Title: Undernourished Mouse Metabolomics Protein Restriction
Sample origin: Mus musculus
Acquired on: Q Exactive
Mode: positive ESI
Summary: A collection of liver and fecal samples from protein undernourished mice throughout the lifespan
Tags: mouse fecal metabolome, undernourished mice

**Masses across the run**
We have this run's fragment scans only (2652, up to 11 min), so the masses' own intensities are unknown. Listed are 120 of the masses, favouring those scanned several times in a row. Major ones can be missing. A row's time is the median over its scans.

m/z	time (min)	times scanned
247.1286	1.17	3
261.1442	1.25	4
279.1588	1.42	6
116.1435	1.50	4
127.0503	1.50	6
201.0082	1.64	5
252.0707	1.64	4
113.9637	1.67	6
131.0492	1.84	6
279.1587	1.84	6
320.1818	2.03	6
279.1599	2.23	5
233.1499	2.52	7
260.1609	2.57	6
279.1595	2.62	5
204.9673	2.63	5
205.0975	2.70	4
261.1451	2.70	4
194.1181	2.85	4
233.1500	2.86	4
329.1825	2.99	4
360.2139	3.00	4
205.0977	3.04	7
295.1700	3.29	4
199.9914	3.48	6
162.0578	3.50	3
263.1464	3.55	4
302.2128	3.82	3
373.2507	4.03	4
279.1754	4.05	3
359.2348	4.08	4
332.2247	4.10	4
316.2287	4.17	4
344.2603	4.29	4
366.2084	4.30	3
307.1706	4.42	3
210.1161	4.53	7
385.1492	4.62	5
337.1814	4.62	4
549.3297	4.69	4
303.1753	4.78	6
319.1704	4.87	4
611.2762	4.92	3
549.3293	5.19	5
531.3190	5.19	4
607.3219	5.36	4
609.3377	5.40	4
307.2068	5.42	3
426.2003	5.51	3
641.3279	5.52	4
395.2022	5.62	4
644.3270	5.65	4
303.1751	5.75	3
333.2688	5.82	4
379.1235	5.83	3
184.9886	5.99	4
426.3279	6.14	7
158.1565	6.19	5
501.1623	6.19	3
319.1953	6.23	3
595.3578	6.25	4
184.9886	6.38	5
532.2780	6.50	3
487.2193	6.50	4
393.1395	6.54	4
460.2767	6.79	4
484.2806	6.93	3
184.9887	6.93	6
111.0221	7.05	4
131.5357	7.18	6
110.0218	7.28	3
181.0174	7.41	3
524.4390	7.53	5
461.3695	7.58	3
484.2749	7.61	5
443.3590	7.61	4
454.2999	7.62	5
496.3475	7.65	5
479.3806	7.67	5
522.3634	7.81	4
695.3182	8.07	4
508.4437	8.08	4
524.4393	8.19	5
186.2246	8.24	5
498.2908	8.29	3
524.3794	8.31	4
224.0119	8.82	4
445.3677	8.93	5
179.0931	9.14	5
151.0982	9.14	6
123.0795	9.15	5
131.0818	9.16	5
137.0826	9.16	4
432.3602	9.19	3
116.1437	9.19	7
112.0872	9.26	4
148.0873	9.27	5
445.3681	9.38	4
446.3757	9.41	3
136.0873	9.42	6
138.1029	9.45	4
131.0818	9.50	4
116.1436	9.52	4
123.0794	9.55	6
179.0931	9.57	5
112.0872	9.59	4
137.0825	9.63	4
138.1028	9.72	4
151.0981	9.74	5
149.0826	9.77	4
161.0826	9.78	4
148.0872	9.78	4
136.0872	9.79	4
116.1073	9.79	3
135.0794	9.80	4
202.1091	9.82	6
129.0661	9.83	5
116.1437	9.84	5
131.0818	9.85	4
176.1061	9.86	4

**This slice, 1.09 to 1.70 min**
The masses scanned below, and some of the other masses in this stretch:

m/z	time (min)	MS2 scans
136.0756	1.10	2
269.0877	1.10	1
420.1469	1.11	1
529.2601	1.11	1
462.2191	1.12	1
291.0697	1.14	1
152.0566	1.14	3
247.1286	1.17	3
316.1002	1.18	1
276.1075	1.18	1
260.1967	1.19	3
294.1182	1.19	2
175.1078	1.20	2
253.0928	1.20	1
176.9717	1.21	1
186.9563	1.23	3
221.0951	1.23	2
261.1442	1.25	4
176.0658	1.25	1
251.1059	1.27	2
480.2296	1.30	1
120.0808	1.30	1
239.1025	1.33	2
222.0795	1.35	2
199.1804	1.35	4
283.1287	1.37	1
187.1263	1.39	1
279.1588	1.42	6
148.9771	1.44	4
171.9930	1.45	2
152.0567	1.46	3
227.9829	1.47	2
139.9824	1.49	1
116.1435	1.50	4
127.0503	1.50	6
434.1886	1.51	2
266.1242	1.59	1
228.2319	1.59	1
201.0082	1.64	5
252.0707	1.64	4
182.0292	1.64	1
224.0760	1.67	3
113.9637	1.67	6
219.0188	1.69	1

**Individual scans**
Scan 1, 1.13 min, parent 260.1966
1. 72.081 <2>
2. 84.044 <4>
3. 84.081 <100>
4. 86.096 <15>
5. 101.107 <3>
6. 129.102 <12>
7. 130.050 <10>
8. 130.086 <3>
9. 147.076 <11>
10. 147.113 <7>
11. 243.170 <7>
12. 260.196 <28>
[M+H]+ of C12H25N3O3; a weak lead is H-Lys-Leu-OH, CC(C)CC(NC(=O)C(N)CCCCN)C(=O)O or something close to it. (p = 0.56). Class: Carboxylic acids and derivatives.
Fragment ions: 84.044 = C4H6NO+ | 84.081 = C5H10N+ | 86.096 = C5H12N+ | 129.102 = C6H13N2O+ | 130.050 = C5H8NO3+ | 147.076 = C5H11N2O3+ | 147.113 = C6H15N2O2+ | 243.170 = C12H23N2O3+ (NH3 lost) | 260.196 = C12H26N3O3+ (precursor)

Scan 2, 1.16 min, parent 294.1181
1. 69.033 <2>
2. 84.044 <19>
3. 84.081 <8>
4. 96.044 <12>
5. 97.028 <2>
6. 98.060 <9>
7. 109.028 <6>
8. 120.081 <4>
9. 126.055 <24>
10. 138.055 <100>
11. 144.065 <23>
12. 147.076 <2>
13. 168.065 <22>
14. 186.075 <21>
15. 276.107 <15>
[M+H]+, C11H19NO8, CC(=O)NC1C(O)OC(CO)C(O)C1OC(C)C(=O)O, N-Acetylmuramic Acid [level 2]. Belongs to Organic oxygen compounds / Organooxygen compounds.
Fragment ions: 84.044 = C4H6NO+ | 96.044 = C5H6NO+ | 97.028 = C5H5O2+ | 98.060 = C5H8NO+ | 109.028 = C6H5O2+ | 126.055 = C6H8NO2+ | 138.055 = C7H8NO2+ | 144.065 = C6H10NO3+ | 168.065 = C8H10NO3+ | 186.075 = C8H12NO4+ | 276.107 = C11H18NO7+ (H2O lost)

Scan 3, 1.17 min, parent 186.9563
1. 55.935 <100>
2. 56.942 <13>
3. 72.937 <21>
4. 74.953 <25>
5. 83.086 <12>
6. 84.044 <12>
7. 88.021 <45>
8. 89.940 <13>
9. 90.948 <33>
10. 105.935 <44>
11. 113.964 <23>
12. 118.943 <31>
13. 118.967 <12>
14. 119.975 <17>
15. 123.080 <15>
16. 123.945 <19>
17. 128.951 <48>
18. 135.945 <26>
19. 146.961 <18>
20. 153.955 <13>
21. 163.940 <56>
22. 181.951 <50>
Likely inorganic or metal-containing ion. (p = 0.80)

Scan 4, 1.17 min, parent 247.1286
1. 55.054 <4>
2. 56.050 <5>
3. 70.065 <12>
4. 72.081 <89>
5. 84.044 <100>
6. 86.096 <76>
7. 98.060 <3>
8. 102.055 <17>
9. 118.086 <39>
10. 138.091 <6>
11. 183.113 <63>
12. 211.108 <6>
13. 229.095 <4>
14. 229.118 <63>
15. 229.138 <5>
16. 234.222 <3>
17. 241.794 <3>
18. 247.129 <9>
[M+H]+ of C10H18N2O5; a weak lead is H-glu-val-oh, CC(C)C(NC(=O)C(N)CCC(=O)O)C(=O)O or something close to it. (p = 0.66). Class: Carboxylic acids and derivatives.
Fragment ions: 56.050 = C3H6N+ | 70.065 = C4H8N+ | 72.081 = C4H10N+ | 84.044 = C4H6NO+ | 86.096 = C5H12N+ | 102.055 = C4H8NO2+ | 118.086 = C5H12NO2+ | 138.091 = C8H12NO+ | 183.113 = C9H15N2O2+ (CH2O2 + H2O lost) | 211.108 = C10H15N2O3+ (2 H2O lost) | 229.118 = C10H17N2O4+ (H2O lost) | 247.129 = C10H19N2O5+ (precursor)

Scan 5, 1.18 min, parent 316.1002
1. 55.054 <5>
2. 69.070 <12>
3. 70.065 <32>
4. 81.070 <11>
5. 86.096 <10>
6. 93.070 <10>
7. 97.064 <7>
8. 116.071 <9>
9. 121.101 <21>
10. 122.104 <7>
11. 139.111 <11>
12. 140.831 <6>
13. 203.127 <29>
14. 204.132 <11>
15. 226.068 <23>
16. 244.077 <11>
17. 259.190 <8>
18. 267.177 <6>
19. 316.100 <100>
Elutes with scan 2, and together they fit one molecule, C11H19NO8, as [M+H]+ there and [M+Na]+ here. [M+Na]+ of C11H19NO8; best candidate, uncertain: N-Acetylmuramic Acid, CC(=O)NC1C(O)OC(CO)C(O)C1OC(C)C(=O)O. (p = 0.61). Class: Organooxygen compounds.
Possible structures for C11H19NO8 [M+Na]+ (probability): N-Acetylmuramic Acid, CC(=O)NC1C(O)OC(CO)C(O)C1OC(C)C(=O)O: 0.81 | none of these: 0.19
Fragment ions: 55.054 = C4H7+ | 69.070 = C5H9+ | 70.065 = C4H8N+ | 81.070 = C6H9+ | 86.096 = C5H12N+ | 93.070 = C7H9+ | 97.064 = C6H9O+ | 116.071 = C5H10NO2+ | 121.101 = C9H13+ | 139.111 = C9H15O+ | 203.127 = C10H19O4+ | 226.068 = C8H13NNaO5+ (C3H6O3 lost) | 316.100 = C11H19NNaO8+ (precursor)

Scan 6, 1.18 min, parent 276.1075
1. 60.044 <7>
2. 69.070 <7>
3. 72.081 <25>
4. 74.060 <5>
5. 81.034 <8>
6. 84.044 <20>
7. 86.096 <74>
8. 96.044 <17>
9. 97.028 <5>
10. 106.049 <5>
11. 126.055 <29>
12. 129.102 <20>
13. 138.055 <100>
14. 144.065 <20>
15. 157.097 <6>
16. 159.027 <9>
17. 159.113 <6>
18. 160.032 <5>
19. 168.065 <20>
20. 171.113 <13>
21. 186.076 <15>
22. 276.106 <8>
Comes out with scan 2, and the two masses fit one molecule, C11H19NO8, as [M+H]+ there and [M+H-H2O]+ here. [M+H-H2O]+ of C11H19NO8; best candidate, uncertain: N-Acetylmuramic Acid, CC(=O)NC1C(O)OC(CO)C(O)C1OC(C)C(=O)O. (p = 0.61). Class: Organooxygen compounds.
Possible structures (probability): N-Acetylmuramic Acid, CC(=O)NC1C(O)OC(CO)C(O)C1OC(C)C(=O)O as [M+H-H2O]+: 0.68 | CC(O)=NC1C2OCC(O2)C(O)C1OC(C)C(=O)O as [M+H]+: 0.18 | none of these: 0.14
Fragment ions: 60.044 = C2H6NO+ | 69.070 = C5H9+ | 72.081 = C4H10N+ | 74.060 = C3H8NO+ | 81.034 = C5H5O+ | 84.044 = C4H6NO+ | 86.096 = C5H12N+ | 96.044 = C5H6NO+ | 97.028 = C5H5O2+ | 106.049 = C3H8NO3+ | 126.055 = C6H8NO2+ | 138.055 = C7H8NO2+ | 144.065 = C6H10NO3+ | 168.065 = C8H10NO3+ | 186.076 = C8H12NO4+ (C3H6O3 lost) | 276.106 = C11H18NO7+ (precursor)

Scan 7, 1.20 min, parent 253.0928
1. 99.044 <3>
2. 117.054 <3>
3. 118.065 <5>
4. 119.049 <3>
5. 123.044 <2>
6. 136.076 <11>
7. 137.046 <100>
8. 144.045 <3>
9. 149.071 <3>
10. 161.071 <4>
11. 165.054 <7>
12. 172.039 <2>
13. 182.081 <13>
Likely Deoxyinosine, O=c1[nH]cnc2c1ncn2C1CC(O)C(CO)O1 (C10H12N4O4, [M+H]+). (p = 0.73). Class: Purine nucleosides.
Possible structures for C10H12N4O4 [M+H]+ (probability): Deoxyinosine, O=c1[nH]cnc2c1ncn2C1CC(O)C(CO)O1: 0.73 | none of these: 0.27
Fragment ions: 118.065 = C8H8N+ | 136.076 = C8H10NO+ | 137.046 = C5H5N4O+ (*n1cnc2c(=O)[nH]cnc21) | 182.081 = C9H12NO3+ (CHN3O lost)

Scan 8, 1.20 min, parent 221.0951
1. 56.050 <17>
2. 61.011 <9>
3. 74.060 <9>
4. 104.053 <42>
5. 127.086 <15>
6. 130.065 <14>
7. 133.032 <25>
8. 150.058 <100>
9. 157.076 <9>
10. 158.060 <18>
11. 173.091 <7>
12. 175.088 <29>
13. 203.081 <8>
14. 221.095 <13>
[M+H]+ of C8H16N2O3S; a weak lead is Alanyl-methionine, CSCCC(NC(=O)C(C)N)C(=O)O or something close to it. (p = 0.68). Class: Carboxylic acids and derivatives.
Fragment ions: 56.050 = C3H6N+ | 61.011 = C2H5S+ | 74.060 = C3H8NO+ | 104.053 = C4H10NS+ | 127.086 = C6H11N2O+ (C2H6O2S lost) | 133.032 = C5H9O2S+ (C3H8N2O lost) | 150.058 = C5H12NO2S+ (C3H5NO lost) | 173.091 = C7H13N2O3+ (CH4S lost) | 221.095 = C8H17N2O3S+ (precursor)

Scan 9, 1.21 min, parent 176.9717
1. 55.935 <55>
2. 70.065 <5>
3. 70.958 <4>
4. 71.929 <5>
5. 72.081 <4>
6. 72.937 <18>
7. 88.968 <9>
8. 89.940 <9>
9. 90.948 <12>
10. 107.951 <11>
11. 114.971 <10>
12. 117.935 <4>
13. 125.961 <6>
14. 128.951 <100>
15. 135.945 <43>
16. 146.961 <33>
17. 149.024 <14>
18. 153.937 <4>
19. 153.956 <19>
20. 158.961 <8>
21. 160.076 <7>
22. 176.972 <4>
Likely inorganic or metal-containing ion. (p = 0.80)

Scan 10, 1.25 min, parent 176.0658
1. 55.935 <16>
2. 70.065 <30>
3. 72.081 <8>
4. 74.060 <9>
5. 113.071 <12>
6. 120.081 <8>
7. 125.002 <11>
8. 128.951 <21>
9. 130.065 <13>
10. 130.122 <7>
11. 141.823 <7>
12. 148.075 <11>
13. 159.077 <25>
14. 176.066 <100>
Ion formula probably C5H10N3O4+. May be an in-source fragment.

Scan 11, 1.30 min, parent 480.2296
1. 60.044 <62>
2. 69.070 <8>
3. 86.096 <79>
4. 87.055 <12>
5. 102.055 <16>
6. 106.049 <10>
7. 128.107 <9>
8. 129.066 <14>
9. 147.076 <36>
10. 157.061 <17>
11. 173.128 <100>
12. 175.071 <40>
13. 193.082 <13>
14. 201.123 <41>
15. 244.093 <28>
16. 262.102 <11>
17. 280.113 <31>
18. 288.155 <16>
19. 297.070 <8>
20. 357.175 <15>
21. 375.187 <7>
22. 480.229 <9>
C18H34N5O10+; most likely C18H33N5O10 as [M+H]+. No structure assigned. (p = 0.99). Class: Polypeptides.
Possible structures for C18H33N5O10 [M+H]+ (probability): CC(C)CC(NC(=O)C(N)CO)C(=O)NC(CO)C(=O)NC(CO)C(=O)NC(CO)C(=O)O: 0.19 | CCC(C)C(NC(=O)C(N)CO)C(=O)NC(CO)C(=O)NC(CO)C(=O)NC(CO)C(=O)O (in silico): 0.04 | none of these: 0.77
Fragment ions: 60.044 = C2H6NO+ | 69.070 = C5H9+ | 86.096 = C5H12N+ | 87.055 = C3H7N2O+ | 102.055 = C4H8NO2+ | 106.049 = C3H8NO3+ | 128.107 = C7H14NO+ | 129.066 = C5H9N2O2+ | 147.076 = C5H11N2O3+ | 157.061 = C6H9N2O3+ | 173.128 = C8H17N2O2+ | 175.071 = C6H11N2O4+ | 193.082 = C6H13N2O5+ | 201.123 = C9H17N2O3+ | 244.093 = C9H14N3O5+ | 262.102 = C9H16N3O6+ | 280.113 = C9H18N3O7+ | 288.155 = C12H22N3O5+ | 375.187 = C15H27N4O7+ | 480.229 = C18H34N5O10+ (precursor)

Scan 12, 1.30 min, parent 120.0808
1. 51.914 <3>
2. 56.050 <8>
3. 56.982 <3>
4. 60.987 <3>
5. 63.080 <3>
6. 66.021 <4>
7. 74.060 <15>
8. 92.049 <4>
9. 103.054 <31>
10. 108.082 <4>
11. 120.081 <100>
Ion formula probably C8H10N+. (p = 0.85).
Fragment ions: 56.050 = C3H6N+ (C5H4 lost) | 92.049 = C6H6N+ (C2H4 lost) | 103.054 = C8H7+ (NH3 lost) | 120.081 = C8H10N+ (precursor)

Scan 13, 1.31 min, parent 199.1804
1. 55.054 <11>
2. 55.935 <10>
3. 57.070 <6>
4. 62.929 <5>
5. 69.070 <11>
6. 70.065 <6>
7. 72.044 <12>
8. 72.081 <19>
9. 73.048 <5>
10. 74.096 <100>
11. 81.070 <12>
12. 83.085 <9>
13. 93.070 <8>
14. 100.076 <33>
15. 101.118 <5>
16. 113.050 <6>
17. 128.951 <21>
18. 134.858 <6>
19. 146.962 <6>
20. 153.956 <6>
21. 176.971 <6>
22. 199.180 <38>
C11H23N2O+; most likely C11H22N2O as [M+H]+. No structure assigned. (p = 0.89). Class: Organic carbonic acids and derivatives.
Possible structures for C11H22N2O [M+H]+ (probability): 3-cyclohexyl-1,1-diethylurea, CCN(CC)C(=O)NC1CCCCC1: 0.20 | none of these: 0.80
Fragment ions: 55.054 = C4H7+ | 57.070 = C4H9+ | 69.070 = C5H9+ | 70.065 = C4H8N+ | 72.044 = C3H6NO+ | 72.081 = C4H10N+ | 74.096 = C4H12N+ | 81.070 = C6H9+ | 83.085 = C6H11+ | 93.070 = C7H9+ | 100.076 = C5H10NO+ (C6H13N lost) | 199.180 = C11H23N2O+ (precursor)

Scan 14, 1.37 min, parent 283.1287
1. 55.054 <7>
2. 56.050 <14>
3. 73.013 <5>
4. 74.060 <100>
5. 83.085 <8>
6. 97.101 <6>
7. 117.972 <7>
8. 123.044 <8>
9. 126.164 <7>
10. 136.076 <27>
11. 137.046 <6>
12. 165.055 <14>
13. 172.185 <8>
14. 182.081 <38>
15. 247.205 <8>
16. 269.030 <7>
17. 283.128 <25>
[M+H]+ of C13H18N2O5; a weak lead is Thr-Tyr, CC(O)C(N)C(=O)NC(Cc1ccc(O)cc1)C(=O)O or something close to it. (p = 0.54). Class: Carboxylic acids and derivatives.
Fragment ions: 55.054 = C4H7+ | 56.050 = C3H6N+ | 74.060 = C3H8NO+ | 83.085 = C6H11+ | 97.101 = C7H13+ | 123.044 = C7H7O2+ | 136.076 = C8H10NO+ | 165.055 = C9H9O3+ | 182.081 = C9H12NO3+ | 283.128 = C13H19N2O5+ (precursor)

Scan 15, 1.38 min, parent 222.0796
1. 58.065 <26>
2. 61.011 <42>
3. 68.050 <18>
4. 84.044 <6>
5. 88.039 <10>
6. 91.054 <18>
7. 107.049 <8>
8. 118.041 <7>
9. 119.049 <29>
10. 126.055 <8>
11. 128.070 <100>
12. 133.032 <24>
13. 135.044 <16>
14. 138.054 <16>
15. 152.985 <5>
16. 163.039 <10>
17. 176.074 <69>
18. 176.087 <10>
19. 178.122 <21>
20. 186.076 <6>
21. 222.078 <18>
C8H16NO4S+; most likely C8H15NO4S as [M+H]+. No structure assigned. (p = 0.99). Class: Carboxylic acids and derivatives.
Fragment ions: 58.065 = C3H8N+ | 61.011 = C2H5S+ | 68.050 = C4H6N+ | 84.044 = C4H6NO+ | 88.039 = C3H6NO2+ | 91.054 = C7H7+ | 107.049 = C7H7O+ | 119.049 = C8H7O+ | 126.055 = C6H8NO2+ | 128.070 = C6H10NO2+ (C2H6O2S lost) | 133.032 = C5H9O2S+ (C3H7NO2 lost) | 135.044 = C8H7O2+ | 138.054 = C7H8NO2+ | 176.074 = C7H14NO2S+ (CH2O2 lost) | 186.076 = C8H12NO4+ | 222.078 = C8H16NO4S+ (precursor)

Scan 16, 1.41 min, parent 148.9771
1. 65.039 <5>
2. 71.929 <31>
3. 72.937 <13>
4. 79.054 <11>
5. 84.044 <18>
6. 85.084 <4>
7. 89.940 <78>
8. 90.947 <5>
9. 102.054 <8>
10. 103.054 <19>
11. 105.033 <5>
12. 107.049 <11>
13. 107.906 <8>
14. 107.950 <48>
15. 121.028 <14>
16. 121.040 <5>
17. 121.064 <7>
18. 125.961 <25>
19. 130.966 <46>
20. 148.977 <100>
Likely iron adduct ion: FeC2H7NO3+. (p = 0.97)

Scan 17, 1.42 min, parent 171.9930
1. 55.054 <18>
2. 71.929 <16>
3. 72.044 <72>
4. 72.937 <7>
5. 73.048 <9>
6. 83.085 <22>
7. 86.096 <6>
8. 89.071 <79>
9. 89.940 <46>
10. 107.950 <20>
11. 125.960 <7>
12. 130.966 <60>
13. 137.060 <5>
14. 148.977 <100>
Likely inorganic or metal-containing ion. (p = 0.80)

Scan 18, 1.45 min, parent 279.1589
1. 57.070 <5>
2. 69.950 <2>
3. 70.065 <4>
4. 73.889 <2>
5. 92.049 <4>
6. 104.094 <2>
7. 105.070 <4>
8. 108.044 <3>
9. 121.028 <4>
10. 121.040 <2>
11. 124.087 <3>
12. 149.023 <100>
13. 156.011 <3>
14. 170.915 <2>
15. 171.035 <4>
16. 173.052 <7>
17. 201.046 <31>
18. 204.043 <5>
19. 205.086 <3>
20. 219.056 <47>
Likely Dibutyl phthalate, CCCCOC(=O)c1ccccc1C(=O)OCCCC or a close isomer (C16H22O4, [M+H]+). (p = 0.76). Class: Benzene and substituted derivatives.
Fragment ions: 57.070 = C4H9+ | 149.023 = C8H5O3+

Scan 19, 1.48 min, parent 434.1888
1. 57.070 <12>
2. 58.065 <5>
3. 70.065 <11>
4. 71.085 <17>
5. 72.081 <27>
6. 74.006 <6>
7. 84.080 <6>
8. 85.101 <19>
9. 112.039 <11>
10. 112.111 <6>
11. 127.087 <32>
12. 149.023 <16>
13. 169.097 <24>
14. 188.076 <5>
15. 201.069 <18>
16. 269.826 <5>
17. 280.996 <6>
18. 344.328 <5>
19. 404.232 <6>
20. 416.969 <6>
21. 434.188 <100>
Ion formula probably C17H32N5O4S2+. (p = 0.64).
Fragment ions: 57.070 = C4H9+ | 58.065 = C3H8N+ | 70.065 = C4H8N+ | 71.085 = C5H11+ | 72.081 = C4H10N+ | 74.006 = C2H4NS+ | 84.080 = C5H10N+ | 85.101 = C6H13+ | 112.039 = C5H6NO2+ | 112.111 = C7H14N+ | 127.087 = C6H11N2O+ | 149.023 = C8H5O3+ | 169.097 = C8H13N2O2+ | 434.188 = C17H32N5O4S2+ (precursor)

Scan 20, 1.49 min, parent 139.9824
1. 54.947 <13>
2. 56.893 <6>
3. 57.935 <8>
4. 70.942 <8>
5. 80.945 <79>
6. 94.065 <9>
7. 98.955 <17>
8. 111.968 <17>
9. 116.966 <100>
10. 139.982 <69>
Likely inorganic or metal-containing ion. (p = 0.80)

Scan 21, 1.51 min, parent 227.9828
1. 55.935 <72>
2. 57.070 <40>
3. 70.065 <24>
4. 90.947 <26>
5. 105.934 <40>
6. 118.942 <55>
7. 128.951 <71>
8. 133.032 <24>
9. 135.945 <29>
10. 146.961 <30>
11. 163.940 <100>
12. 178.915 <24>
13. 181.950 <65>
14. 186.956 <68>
Likely inorganic or metal-containing ion. (p = 0.80)

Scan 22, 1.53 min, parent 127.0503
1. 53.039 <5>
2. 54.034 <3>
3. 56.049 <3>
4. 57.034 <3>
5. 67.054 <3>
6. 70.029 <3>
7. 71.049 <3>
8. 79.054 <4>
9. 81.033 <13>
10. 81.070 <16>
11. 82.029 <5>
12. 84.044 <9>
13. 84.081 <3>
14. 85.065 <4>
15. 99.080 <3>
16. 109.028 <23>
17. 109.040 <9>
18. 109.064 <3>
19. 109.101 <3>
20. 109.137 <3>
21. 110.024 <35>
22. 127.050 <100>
Likely Thymine, Cc1cnc(O)nc1O (C5H6N2O2, [M+H]+). (p = 0.86). Class: Diazines.
Possible structures for C5H6N2O2 [M+H]+ (probability): Thymine, Cc1cnc(O)nc1O: 0.86 | none of these: 0.14
Fragment ions: 53.039 = C4H5+ (CH2N2O2 lost) | 54.034 = C3H4N+ (C2H3NO2 lost) | 56.049 = C3H6N+ (C2HNO2 lost) | 57.034 = C3H5O+ (C2H2N2O lost) | 70.029 = C3H4NO+ (C2H3NO lost) | 71.049 = C4H7O+ (CN2O lost) | 82.029 = C4H4NO+ (CH3NO lost) | 84.044 = C4H6NO+ (HNCO lost) | 109.040 = C5H5N2O+ (H2O lost) | 110.024 = C5H4NO2+ (NH3 lost) | 127.050 = C5H7N2O2+ (precursor)

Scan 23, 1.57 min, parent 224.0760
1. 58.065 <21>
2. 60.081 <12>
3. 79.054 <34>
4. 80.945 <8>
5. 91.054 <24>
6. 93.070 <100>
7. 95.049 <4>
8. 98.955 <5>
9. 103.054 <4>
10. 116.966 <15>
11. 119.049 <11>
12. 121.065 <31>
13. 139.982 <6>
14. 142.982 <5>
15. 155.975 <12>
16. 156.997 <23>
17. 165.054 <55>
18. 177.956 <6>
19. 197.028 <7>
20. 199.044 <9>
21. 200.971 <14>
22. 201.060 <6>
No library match. No confident formula. Fragments with one fitting formula: 60.081 C3H10N+, 58.065 C3H8N+.

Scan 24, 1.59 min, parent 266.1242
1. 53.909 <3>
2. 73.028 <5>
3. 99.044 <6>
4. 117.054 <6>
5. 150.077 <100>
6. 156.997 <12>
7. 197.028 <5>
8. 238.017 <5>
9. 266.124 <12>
C11H16N5O3+; most likely C11H15N5O3 as [M+H]+. No structure assigned. (p = 0.94).
Possible structures for C11H15N5O3 [M+H]+ (probability): N6-Methyl-deoxyadenosine, CNc1ncnc2c1ncn2C1CC(O)C(CO)O1: 0.22 | none of these: 0.78
Fragment ions: 73.028 = C3H5O2+ | 99.044 = C5H7O2+ | 117.054 = C5H9O3+ | 150.077 = C6H8N5+ | 266.124 = C11H16N5O3+ (precursor)

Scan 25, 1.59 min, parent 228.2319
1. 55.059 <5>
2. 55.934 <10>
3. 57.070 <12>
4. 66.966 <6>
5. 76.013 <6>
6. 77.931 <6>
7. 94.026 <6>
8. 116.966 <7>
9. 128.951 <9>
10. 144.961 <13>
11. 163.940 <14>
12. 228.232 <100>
Ion formula probably C14H30NO+. This scan alone may not settle the call.

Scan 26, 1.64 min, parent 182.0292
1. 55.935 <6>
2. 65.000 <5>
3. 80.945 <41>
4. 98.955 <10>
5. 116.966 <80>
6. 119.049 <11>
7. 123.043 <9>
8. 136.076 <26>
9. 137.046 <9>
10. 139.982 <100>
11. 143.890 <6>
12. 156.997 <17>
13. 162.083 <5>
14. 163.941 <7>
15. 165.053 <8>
Likely inorganic or metal-containing ion. (p = 0.80)

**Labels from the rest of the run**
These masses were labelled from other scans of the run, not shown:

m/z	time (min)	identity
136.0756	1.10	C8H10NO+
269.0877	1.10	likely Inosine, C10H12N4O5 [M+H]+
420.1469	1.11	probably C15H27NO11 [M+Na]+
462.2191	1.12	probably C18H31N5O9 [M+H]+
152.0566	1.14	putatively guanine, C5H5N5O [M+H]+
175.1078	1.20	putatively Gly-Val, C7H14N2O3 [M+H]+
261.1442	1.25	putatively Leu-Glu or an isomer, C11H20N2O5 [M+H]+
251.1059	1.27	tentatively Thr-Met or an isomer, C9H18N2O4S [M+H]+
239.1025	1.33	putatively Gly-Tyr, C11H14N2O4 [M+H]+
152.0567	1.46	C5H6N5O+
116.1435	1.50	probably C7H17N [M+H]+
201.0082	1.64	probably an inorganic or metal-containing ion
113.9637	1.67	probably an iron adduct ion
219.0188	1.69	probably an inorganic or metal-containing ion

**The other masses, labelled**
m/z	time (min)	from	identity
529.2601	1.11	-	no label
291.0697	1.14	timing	probably [M+Na]+ of the molecule that gives 269.0877 (likely Inosine)
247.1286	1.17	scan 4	tentatively H-glu-val-oh or an isomer, C10H18N2O5 [M+H]+
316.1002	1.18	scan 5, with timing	probably [M+Na]+ of the molecule that gives 294.1182 (putatively N-Acetylmuramic Acid)
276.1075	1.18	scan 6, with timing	probably [M+H-H2O]+ of the molecule that gives 294.1182 (putatively N-Acetylmuramic Acid)
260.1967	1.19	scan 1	tentatively H-Lys-Leu-OH or an isomer, C12H25N3O3 [M+H]+
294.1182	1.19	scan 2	putatively N-Acetylmuramic Acid, C11H19NO8 [M+H]+
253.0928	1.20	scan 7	likely Deoxyinosine, C10H12N4O4 [M+H]+
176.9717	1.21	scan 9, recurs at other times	probably an inorganic or metal-containing ion (perhaps background, or a peak's tail)
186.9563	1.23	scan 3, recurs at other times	probably an inorganic or metal-containing ion (perhaps background, or a peak's tail)
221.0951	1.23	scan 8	tentatively Alanyl-methionine or an isomer, C8H16N2O3S [M+H]+
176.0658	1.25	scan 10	tentatively C5H10N3O4+
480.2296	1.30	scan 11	probably C18H33N5O10 [M+H]+
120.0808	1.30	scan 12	tentatively C8H10N+
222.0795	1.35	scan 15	probably C8H15NO4S [M+H]+
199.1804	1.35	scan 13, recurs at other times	probably C11H22N2O [M+H]+ (perhaps background, or a peak's tail)
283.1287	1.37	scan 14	tentatively Thr-Tyr or an isomer, C13H18N2O5 [M+H]+
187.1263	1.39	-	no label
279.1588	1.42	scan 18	likely Dibutyl phthalate or an isomer, C16H22O4 [M+H]+, usually a lab contaminant
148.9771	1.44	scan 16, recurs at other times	probably an iron adduct ion (perhaps background, or a peak's tail)
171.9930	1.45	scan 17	probably an inorganic or metal-containing ion
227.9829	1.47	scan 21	probably an inorganic or metal-containing ion
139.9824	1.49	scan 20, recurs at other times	probably an inorganic or metal-containing ion (perhaps background, or a peak's tail)
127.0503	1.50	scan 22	likely Thymine, C5H6N2O2 [M+H]+
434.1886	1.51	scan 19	tentatively C17H32N5O4S2+
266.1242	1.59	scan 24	probably C11H15N5O3 [M+H]+
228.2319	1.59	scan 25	tentatively C14H30NO+
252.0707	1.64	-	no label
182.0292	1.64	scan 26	probably an inorganic or metal-containing ion
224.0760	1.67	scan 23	no label

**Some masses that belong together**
- At 1.10 min, 2 masses probably come from one molecule, likely Inosine (C10H12N4O5): 269.0877 [M+H]+ and 291.0697 [M+Na]+.
- At 1.19 min, 3 masses probably come from one molecule, putatively N-Acetylmuramic Acid (C11H19NO8): 294.1182 [M+H]+, 316.1002 [M+Na]+ and 276.1075 [M+H-H2O]+.